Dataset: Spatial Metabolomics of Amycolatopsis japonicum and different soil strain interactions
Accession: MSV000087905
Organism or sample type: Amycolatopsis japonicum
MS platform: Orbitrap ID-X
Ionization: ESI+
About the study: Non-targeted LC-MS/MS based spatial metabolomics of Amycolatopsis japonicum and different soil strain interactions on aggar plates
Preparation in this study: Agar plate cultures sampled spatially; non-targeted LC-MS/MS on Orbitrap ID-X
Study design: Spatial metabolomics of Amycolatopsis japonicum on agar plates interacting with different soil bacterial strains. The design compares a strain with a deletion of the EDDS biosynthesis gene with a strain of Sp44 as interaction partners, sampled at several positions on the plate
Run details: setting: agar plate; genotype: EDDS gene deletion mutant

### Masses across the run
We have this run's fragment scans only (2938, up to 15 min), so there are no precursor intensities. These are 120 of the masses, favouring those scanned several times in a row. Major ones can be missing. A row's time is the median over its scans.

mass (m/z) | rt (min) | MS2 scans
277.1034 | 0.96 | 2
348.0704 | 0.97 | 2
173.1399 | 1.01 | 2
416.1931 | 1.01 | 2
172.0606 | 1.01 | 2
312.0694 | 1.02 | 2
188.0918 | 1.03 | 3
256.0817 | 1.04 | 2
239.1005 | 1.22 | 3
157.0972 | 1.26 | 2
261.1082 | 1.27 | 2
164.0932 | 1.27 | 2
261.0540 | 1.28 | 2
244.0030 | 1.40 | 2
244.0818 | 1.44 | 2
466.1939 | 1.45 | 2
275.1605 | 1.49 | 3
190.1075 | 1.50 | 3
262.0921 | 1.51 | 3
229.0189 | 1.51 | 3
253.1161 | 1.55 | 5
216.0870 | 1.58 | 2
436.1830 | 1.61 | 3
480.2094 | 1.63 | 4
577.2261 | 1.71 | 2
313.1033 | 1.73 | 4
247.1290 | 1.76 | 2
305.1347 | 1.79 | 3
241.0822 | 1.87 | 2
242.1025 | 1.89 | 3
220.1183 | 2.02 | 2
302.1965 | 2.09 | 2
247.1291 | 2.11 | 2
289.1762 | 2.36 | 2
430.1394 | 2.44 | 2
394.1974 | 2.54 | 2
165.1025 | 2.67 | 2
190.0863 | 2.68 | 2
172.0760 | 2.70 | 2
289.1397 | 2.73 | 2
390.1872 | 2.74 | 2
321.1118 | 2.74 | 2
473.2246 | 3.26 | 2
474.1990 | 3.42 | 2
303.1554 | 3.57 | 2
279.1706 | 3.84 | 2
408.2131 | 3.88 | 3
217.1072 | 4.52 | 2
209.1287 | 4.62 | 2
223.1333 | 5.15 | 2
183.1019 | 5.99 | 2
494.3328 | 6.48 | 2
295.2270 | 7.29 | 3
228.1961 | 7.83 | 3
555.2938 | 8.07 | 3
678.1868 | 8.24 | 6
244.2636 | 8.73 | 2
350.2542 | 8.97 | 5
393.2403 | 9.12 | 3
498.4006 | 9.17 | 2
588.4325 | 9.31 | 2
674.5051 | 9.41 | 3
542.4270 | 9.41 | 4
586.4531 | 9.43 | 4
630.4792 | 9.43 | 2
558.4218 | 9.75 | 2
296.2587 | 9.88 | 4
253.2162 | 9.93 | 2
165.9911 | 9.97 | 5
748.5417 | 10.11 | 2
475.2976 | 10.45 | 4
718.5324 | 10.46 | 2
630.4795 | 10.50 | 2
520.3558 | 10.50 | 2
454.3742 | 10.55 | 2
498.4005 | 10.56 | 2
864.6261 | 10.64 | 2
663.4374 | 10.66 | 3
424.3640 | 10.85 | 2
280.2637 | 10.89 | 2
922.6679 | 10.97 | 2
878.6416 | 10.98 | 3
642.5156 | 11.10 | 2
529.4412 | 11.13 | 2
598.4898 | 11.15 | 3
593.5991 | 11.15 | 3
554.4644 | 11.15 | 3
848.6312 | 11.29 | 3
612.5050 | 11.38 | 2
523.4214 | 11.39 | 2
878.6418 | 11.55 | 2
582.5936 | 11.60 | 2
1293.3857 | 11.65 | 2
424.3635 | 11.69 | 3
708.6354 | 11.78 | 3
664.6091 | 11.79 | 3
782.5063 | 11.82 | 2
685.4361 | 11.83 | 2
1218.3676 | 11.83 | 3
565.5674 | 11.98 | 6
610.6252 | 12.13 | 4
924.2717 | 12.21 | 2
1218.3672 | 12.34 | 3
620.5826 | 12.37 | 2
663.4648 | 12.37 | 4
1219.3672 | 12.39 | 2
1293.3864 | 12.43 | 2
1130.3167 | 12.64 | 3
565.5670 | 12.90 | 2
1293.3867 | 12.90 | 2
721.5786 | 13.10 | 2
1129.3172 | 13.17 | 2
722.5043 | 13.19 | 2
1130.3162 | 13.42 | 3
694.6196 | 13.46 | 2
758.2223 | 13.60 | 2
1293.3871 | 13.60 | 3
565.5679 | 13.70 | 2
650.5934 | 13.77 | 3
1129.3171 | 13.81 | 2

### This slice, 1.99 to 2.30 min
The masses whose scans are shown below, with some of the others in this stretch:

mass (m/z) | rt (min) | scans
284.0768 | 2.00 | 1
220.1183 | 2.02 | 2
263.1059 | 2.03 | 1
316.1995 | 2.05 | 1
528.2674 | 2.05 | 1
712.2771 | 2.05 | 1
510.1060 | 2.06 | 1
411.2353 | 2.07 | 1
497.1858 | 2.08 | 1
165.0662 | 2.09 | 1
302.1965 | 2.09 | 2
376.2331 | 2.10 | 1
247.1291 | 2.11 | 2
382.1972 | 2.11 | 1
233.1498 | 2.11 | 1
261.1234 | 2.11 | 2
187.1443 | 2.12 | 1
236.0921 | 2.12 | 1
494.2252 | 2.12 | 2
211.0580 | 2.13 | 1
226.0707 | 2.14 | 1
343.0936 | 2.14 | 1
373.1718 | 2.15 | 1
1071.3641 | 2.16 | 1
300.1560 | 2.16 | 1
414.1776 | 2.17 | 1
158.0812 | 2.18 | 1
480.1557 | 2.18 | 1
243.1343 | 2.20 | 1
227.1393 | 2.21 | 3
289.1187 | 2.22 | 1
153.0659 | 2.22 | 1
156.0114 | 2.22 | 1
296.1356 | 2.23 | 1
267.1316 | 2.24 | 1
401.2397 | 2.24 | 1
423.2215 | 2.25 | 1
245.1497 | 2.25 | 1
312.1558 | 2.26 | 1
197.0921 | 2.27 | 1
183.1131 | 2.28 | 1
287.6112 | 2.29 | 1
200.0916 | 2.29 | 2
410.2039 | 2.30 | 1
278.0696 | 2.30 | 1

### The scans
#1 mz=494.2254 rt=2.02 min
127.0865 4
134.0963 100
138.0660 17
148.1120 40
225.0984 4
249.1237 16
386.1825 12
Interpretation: Tentative composition C22H32N5O8+. This scan alone may not settle the call.
Peak assignments:
127.0865 C6H11N2O+
134.0963 C9H12N+
138.0660 C6H8N3O+
148.1120 C10H14N+
225.0984 C9H13N4O3+
249.1237 C13H17N2O3+
386.1825 C19H24N5O4+ loss of C3H8O4
Possible structures for C22H31N5O8 [M+H]+ (probability):
0.14 NC(=O)CCC(N)C(=O)NC(Cc1ccc(O)cc1)C(=O)N1CCCC1C(=O)NC(CO)C(=O)O (in silico)
0.86 none of these

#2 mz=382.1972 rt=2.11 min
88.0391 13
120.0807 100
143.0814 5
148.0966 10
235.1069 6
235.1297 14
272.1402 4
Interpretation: C18H28N3O6+; most likely C18H27N3O6 as [M+H]+. No structure assigned.
Peak assignments:
88.0391 C3H6NO2+
120.0807 C8H10N+
143.0814 C6H11N2O2+
148.0966 C6H14NO3+
235.1069 C12H15N2O3+ loss of C6H13NO3

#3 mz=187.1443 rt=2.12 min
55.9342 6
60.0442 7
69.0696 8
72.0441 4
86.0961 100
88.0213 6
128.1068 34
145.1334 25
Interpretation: C9H18N2O2, seen as [M+H]+. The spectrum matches N-(5-acetamidopentyl)acetamide, CC(=O)NCCCCCNC(C)=O (MSI level 2).
Peak assignments:
60.0442 C2H6NO+ loss of C7H13NO
69.0696 C5H9+ loss of C4H10N2O2
72.0441 C3H6NO+ loss of C6H13NO
86.0961 C5H12N+ loss of C4H7NO2
128.1068 C7H14NO+ (*CCCCCNC(C)=O)
145.1334 C7H17N2O+ loss of C2H2O

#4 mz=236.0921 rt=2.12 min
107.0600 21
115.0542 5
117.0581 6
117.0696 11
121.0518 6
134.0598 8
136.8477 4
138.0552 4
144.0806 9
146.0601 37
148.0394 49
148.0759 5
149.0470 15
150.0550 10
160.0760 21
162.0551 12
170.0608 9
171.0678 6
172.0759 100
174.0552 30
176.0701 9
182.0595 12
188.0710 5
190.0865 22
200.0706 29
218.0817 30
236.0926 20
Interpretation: C12H14NO4+; most likely C12H13NO4 as [M+H]+. No structure assigned.
Peak assignments:
115.0542 C9H7+ loss of C3H7NO4
117.0696 C9H9+ loss of C3H5NO4
134.0598 C8H8NO+ loss of C4H6O3
138.0552 C7H8NO2+ loss of C5H6O2
144.0806 C10H10N+ loss of C2H4O4
146.0601 C9H8NO+ loss of C3H6O3
148.0394 C8H6NO2+ loss of C4H8O2
148.0759 C9H10NO+ loss of C3H4O3
149.0470 C8H7NO2+•
150.0550 C8H8NO2+ loss of C4H6O2
160.0760 C10H10NO+ loss of C2H4O3
162.0551 C9H8NO2+ loss of C3H6O2
170.0608 C11H8NO+
172.0759 C11H10NO+ loss of CH2O2 + H2O
174.0552 C10H8NO2+ loss of C2H6O2
176.0701 C10H10NO2+ loss of C2H4O2
182.0595 C12H8NO+ loss of 3 H2O
188.0710 C11H10NO2+ loss of CH4O2
190.0865 C11H12NO2+ loss of CH2O2
200.0706 C12H10NO2+ loss of 2 H2O
218.0817 C12H12NO3+ loss of H2O
236.0926 C12H14NO4+ precursor

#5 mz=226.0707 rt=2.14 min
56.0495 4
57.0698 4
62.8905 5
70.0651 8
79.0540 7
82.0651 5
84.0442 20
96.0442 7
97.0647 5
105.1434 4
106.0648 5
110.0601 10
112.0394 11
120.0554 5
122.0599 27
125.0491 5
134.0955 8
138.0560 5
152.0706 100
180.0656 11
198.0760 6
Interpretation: Tentative composition C10H12NO5+.
Peak assignments:
56.0495 C3H6N+ loss of C7H6O5
57.0698 C4H9+ loss of C6H3NO5
70.0651 C4H8N+ loss of C6H4O5
79.0540 C6H7+ loss of C4H5NO5
82.0651 C5H8N+ loss of C5H4O5
84.0442 C4H6NO+ loss of C6H6O4
96.0442 C5H6NO+ loss of C5H6O4
97.0647 C6H9O+ loss of C4H3NO4
106.0648 C7H8N+ loss of C3H4O5
110.0601 C6H8NO+ loss of C4H4O4
112.0394 C5H6NO2+ loss of C5H6O3
122.0599 C7H8NO+ loss of C3H4O4
152.0706 C8H10NO2+ loss of C2H2O3
180.0656 C9H10NO3+ loss of CH2O2
198.0760 C9H12NO4+ loss of CO

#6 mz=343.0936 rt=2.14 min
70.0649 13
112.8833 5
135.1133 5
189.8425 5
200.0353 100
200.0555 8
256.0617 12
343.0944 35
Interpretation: C12H20N2NaO6S+; most likely C12H20N2O6S as [M+Na]+. No structure assigned. Class: Carboxylic acids and derivatives. This ion alone may not settle the call.
Peak assignments:
70.0649 C4H8N+
135.1133 C5H15N2O2+
200.0353 C6H11NNaO3S+ loss of C6H9NO3
200.0555 C8H10NO5+ loss of C4H10NNaOS
256.0617 C9H15NNaO4S+ loss of C3H5NO2
343.0944 C12H20N2NaO6S+ precursor

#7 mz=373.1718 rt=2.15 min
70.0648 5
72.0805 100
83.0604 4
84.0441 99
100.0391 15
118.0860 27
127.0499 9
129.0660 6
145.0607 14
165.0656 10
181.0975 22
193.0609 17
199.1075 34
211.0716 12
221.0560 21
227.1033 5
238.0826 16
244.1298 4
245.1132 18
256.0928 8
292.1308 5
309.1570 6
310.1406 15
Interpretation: Tentative composition C15H25N4O7+.
Peak assignments:
70.0648 C4H8N+
72.0805 C4H10N+
83.0604 C4H7N2+
84.0441 C4H6NO+
100.0391 C4H6NO2+
118.0860 C5H12NO2+
127.0499 C5H7N2O2+
129.0660 C5H9N2O2+
145.0607 C5H9N2O3+
165.0656 C8H9N2O2+
181.0975 C9H13N2O2+ loss of C6H12N2O5
193.0609 C9H9N2O3+ loss of C6H16N2O4
199.1075 C9H15N2O3+ loss of C6H10N2O4
211.0716 C9H11N2O4+ loss of C6H14N2O3
227.1033 C10H15N2O4+ loss of C5H10N2O3
238.0826 C10H12N3O4+ loss of C5H13NO3
244.1298 C10H18N3O4+ loss of C5H7NO3
245.1132 C10H17N2O5+ loss of C5H8N2O2
256.0928 C10H14N3O5+ loss of C5H11NO2
310.1406 C14H20N3O5+ loss of CH5NO2

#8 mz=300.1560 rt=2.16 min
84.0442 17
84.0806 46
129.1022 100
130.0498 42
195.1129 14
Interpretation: Ion formula C13H22N3O5+; adduct and structure open.
Peak assignments:
84.0442 C4H6NO+
84.0806 C5H10N+
129.1022 C6H13N2O+ loss of C7H9NO4
130.0498 C5H8NO3+ loss of C8H14N2O2
195.1129 C10H15N2O2+ loss of C3H7NO3
Possible structures (probability):
0.19 CC(=O)NC(CCC(=O)NC1CCCCNC1=O)C(=O)O as [M+H]+ (in silico)
0.10 CC(=O)NC(CCC(=O)O)C(=O)NC(CCCCN)C(=O)O as [M+H-H2O]+
0.71 none of these

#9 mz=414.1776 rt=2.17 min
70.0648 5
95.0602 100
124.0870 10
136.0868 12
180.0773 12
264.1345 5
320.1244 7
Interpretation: Formula candidates: C20H24N5O5+, score 0.56. The first would be C20H23N5O5 as [M+H]+. Assuming C20H24N5O5+: fragment formulas: 320.1244 C15H18N3O5+, 264.1345 C13H18N3O3+, 180.0773 C8H10N3O2+, 136.0868 C7H10N3+, 124.0870 C6H10N3+, 95.0602 C5H7N2+, 70.0648 C4H8N+. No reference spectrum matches.

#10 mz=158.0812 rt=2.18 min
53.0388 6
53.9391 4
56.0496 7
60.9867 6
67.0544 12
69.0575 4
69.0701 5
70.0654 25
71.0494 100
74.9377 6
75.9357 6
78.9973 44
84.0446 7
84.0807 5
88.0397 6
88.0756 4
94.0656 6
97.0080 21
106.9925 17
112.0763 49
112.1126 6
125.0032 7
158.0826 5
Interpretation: C7H12NO3+; most likely C7H11NO3 as [M+H]+. No structure assigned.
Peak assignments:
53.0388 C4H5+ loss of C3H7NO3
56.0496 C3H6N+ loss of C4H6O3
67.0544 C5H7+ loss of C2H5NO3
69.0701 C5H9+ loss of C2H3NO3
70.0654 C4H8N+ loss of C3H4O3
71.0494 C4H7O+ loss of C3H5NO2
84.0446 C4H6NO+ loss of C3H6O2
84.0807 C5H10N+ loss of C2H2O3
88.0397 C3H6NO2+ loss of C4H6O
88.0756 C4H10NO+ loss of C3H2O2
94.0656 C6H8N+ loss of CH2O2 + H2O
112.0763 C6H10NO+ loss of CH2O2
158.0826 C7H12NO3+ precursor

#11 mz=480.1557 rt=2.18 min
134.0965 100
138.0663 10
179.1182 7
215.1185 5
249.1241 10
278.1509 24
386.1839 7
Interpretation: Fragments with one fitting formula: 138.0663 C6H8N3O+, 134.0965 C9H12N+. No confident formula. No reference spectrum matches.

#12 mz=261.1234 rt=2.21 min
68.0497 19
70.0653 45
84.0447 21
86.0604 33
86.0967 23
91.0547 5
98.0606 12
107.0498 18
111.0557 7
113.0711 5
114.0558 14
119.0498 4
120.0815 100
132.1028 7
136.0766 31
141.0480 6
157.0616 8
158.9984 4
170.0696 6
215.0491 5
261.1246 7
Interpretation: C14H17N2O3+; most likely C14H16N2O3 as [M+H]+. No structure assigned.
Peak assignments:
68.0497 C4H6N+ loss of C10H11NO3
70.0653 C4H8N+ loss of C10H9NO3
84.0447 C4H6NO+ loss of C10H11NO2
86.0604 C4H8NO+ loss of C10H9NO2
86.0967 C5H12N+ loss of C9H5NO3
91.0547 C7H7+ loss of C7H10N2O3
98.0606 C5H8NO+ loss of C9H9NO2
107.0498 C7H7O+ loss of C7H10N2O2
111.0557 C5H7N2O+ loss of C9H10O2
113.0711 C5H9N2O+ loss of C9H8O2
114.0558 C5H8NO2+ loss of C9H9NO
119.0498 C8H7O+ loss of C6H10N2O2
120.0815 C8H10N+ loss of C6H7NO3
261.1246 C14H17N2O3+ precursor
Possible structures for C14H16N2O3 [M+H]+ (probability):
0.28 cyclo(Phe-4-Hyp), O=C1C(Cc2ccccc2)N=C(O)C2CC(O)CN12
0.25 cyclo(tyrosyl-prolyl), O=C1NC(Cc2ccc(O)cc2)C(=O)N2CCCC12
0.12 cyclo(-L-Phe-D-6-Hyp), O=C1C(Cc2ccccc2)N=C(O)C2(O)CCCN12
0.35 none of these

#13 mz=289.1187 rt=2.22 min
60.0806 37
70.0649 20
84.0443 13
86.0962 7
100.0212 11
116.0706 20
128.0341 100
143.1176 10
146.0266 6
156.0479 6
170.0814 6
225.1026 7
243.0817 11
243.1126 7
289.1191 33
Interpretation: Tentative composition C15H17N2O4+.
Peak assignments:
60.0806 C3H10N+
70.0649 C4H8N+
84.0443 C4H6NO+
86.0962 C5H12N+
116.0706 C5H10NO2+ loss of C10H7NO2
128.0341 C5H6NO3+ loss of C10H11NO
170.0814 C8H12NO3+ loss of C7H5NO
225.1026 C14H13N2O+ loss of CH2O2 + H2O
243.1126 C14H15N2O2+ loss of CH2O2
289.1191 C15H17N2O4+ precursor

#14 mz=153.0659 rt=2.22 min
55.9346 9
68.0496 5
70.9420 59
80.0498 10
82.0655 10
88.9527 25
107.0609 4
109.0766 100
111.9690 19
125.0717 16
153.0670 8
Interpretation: C7H9N2O2+; most likely C7H8N2O2 as [M+H]+. No structure assigned.
Peak assignments:
68.0496 C4H6N+ loss of C3H3NO2
80.0498 C5H6N+ loss of C2H3NO2
82.0655 C5H8N+ loss of C2HNO2
107.0609 C6H7N2+ loss of CH2O2
109.0766 C6H9N2+ loss of CO2
125.0717 C6H9N2O+ loss of CO
153.0670 C7H9N2O2+ precursor

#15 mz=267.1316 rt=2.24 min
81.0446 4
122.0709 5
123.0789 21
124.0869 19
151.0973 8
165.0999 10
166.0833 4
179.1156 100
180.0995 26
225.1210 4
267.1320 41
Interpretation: C11H20N2NaO4+; most likely C11H20N2O4 as [M+Na]+. No structure assigned.
Peak assignments:
81.0446 C4H5N2+ loss of C7H15NaO4
123.0789 C6H12NaO+ loss of C5H8N2O3
151.0973 C6H15O4+ loss of C5H5N2Na
165.0999 C7H14N2NaO+ loss of C4H6O3
166.0833 C7H13NNaO2+ loss of C4H7NO2
179.1156 C8H16N2NaO+ loss of C3H4O3
180.0995 C8H15NNaO2+ loss of C3H5NO2
225.1210 C9H18N2NaO3+ loss of C2H2O
267.1320 C11H20N2NaO4+ precursor
Possible structures for C11H20N2O4 [M+Na]+ (probability):
0.08 CC(=O)NCCCCCC(NC(C)=O)C(=O)O (in silico)
0.07 CC(=O)NC(CCCCN(C)C(C)=O)C(=O)O (in silico)
0.85 none of these

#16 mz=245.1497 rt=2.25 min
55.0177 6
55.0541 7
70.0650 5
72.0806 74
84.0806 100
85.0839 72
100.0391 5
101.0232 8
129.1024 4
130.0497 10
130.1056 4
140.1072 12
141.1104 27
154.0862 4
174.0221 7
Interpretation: Comes out with scan 15, and the two masses fit one molecule, C11H20N2O4, as [M+Na]+ there and [M+H]+ here. That would make the ion C11H21N2O4+.
Peak assignments:
55.0177 C3H3O+ loss of C8H18N2O3
55.0541 C4H7+ loss of C7H14N2O4
70.0650 C4H8N+ loss of C7H13NO4
72.0806 C4H10N+ loss of C7H11NO4
84.0806 C5H10N+ loss of C6H11NO4
100.0391 C4H6NO2+ loss of C7H15NO2
101.0232 C4H5O3+ loss of C7H16N2O
129.1024 C6H13N2O+ loss of C5H8O3
130.0497 C5H8NO3+ loss of C6H13NO
140.1072 C8H14NO+ loss of C3H7NO3
154.0862 C8H12NO2+ loss of C3H9NO2

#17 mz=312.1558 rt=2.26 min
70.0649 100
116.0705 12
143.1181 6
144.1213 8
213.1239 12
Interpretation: C14H22N3O5+; most likely C14H21N3O5 as [M+H]+. No structure assigned.
Peak assignments:
70.0649 C4H8N+
116.0705 C5H10NO2+ loss of C9H12N2O3
143.1181 C7H15N2O+ loss of C7H7NO4
213.1239 C10H17N2O3+ loss of C4H5NO2
Possible structures for C14H21N3O5 [M+H]+ (probability):
0.20 CC(=O)NCC(=O)N1CCCC1C(=O)N1CCCC1C(=O)O (in silico)
0.80 none of these

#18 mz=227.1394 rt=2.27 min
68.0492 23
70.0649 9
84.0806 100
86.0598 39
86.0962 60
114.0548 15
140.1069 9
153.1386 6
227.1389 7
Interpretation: C11H19N2O3+; most likely C11H18N2O3 as [M+H]+. No structure assigned. Class: Carboxylic acids and derivatives.
Peak assignments:
68.0492 C4H6N+ loss of C7H13NO3
70.0649 C4H8N+ loss of C7H11NO3
84.0806 C5H10N+ loss of C6H9NO3
86.0598 C4H8NO+ loss of C7H11NO2
86.0962 C5H12N+ loss of C6H7NO3
114.0548 C5H8NO2+ loss of C6H11NO
140.1069 C8H14NO+ loss of C3H5NO2
153.1386 C9H17N2+ loss of C2H2O3
227.1389 C11H19N2O3+ precursor
Possible structures for C11H18N2O3 [M+H]+ (probability):
0.34 CC(C)CC1NC(=O)C2C(O)CCN2C1=O
0.10 cyclo(L-Leu-L-4-Hyp), CC(C)CC1NC(=O)C2CC(O)CN2C1=O
0.04 CC(C)CC1N=C(O)C2CCC(O)N2C1=O
0.04 CCC(C)C1NC(=O)C2C(O)CCN2C1=O
0.48 none of these

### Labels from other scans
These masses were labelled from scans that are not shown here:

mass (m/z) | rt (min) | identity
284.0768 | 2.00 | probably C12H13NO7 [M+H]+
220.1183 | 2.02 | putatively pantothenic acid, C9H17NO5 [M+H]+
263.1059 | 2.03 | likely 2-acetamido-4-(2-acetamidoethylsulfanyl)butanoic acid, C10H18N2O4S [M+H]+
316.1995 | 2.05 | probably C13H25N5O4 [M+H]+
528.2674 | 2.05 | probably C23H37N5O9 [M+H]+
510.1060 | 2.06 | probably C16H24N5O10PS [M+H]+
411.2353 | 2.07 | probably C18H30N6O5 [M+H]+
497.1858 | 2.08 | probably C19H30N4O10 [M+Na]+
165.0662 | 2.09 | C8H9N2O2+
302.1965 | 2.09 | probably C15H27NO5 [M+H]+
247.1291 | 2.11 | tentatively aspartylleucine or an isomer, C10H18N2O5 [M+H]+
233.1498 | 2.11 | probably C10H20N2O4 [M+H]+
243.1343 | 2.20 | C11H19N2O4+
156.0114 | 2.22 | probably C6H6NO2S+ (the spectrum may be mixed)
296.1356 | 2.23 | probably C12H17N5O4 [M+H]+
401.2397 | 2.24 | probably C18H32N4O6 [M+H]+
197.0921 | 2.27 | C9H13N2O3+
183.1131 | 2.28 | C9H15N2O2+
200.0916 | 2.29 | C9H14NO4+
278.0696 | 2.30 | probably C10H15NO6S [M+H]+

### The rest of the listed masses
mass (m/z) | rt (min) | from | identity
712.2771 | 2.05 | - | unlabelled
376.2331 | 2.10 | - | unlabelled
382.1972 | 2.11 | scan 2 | probably C18H27N3O6 [M+H]+
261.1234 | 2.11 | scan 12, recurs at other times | probably C14H16N2O3 [M+H]+ (perhaps background, or a peak's tail)
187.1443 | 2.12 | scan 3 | putatively N-(5-acetamidopentyl)acetamide, C9H18N2O2 [M+H]+
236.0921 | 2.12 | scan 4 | probably C12H13NO4 [M+H]+
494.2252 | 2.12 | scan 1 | tentatively C22H32N5O8+
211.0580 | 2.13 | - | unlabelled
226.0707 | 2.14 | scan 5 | tentatively C10H12NO5+
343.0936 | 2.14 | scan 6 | probably C12H20N2O6S [M+Na]+
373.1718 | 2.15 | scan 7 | tentatively C15H25N4O7+
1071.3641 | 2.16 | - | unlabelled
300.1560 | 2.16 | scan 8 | C13H22N3O5+
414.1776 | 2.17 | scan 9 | unlabelled
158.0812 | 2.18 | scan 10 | probably C7H11NO3 [M+H]+
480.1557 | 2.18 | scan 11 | unlabelled
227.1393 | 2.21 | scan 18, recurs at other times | probably C11H18N2O3 [M+H]+ (perhaps background, or a peak's tail)
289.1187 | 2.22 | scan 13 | tentatively C15H17N2O4+
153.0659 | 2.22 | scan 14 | probably C7H8N2O2 [M+H]+
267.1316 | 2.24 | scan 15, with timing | probably [M+Na]+ of the molecule that gives 245.1497 (C11H20N2O4)
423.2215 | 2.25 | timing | probably [M+Na]+ of the molecule that gives 401.2397 (C18H32N4O6)
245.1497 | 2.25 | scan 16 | probably C11H20N2O4 [M+H]+
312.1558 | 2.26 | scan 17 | probably C14H21N3O5 [M+H]+
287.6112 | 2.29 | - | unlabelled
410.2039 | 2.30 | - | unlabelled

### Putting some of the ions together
- At 2.24 min, 2 masses probably come from one molecule, C18H32N4O6: 401.2397 [M+H]+ and 423.2215 [M+Na]+.
- At 2.25 min, 2 masses probably come from one molecule, C11H20N2O4: 245.1497 [M+H]+ and 267.1316 [M+Na]+.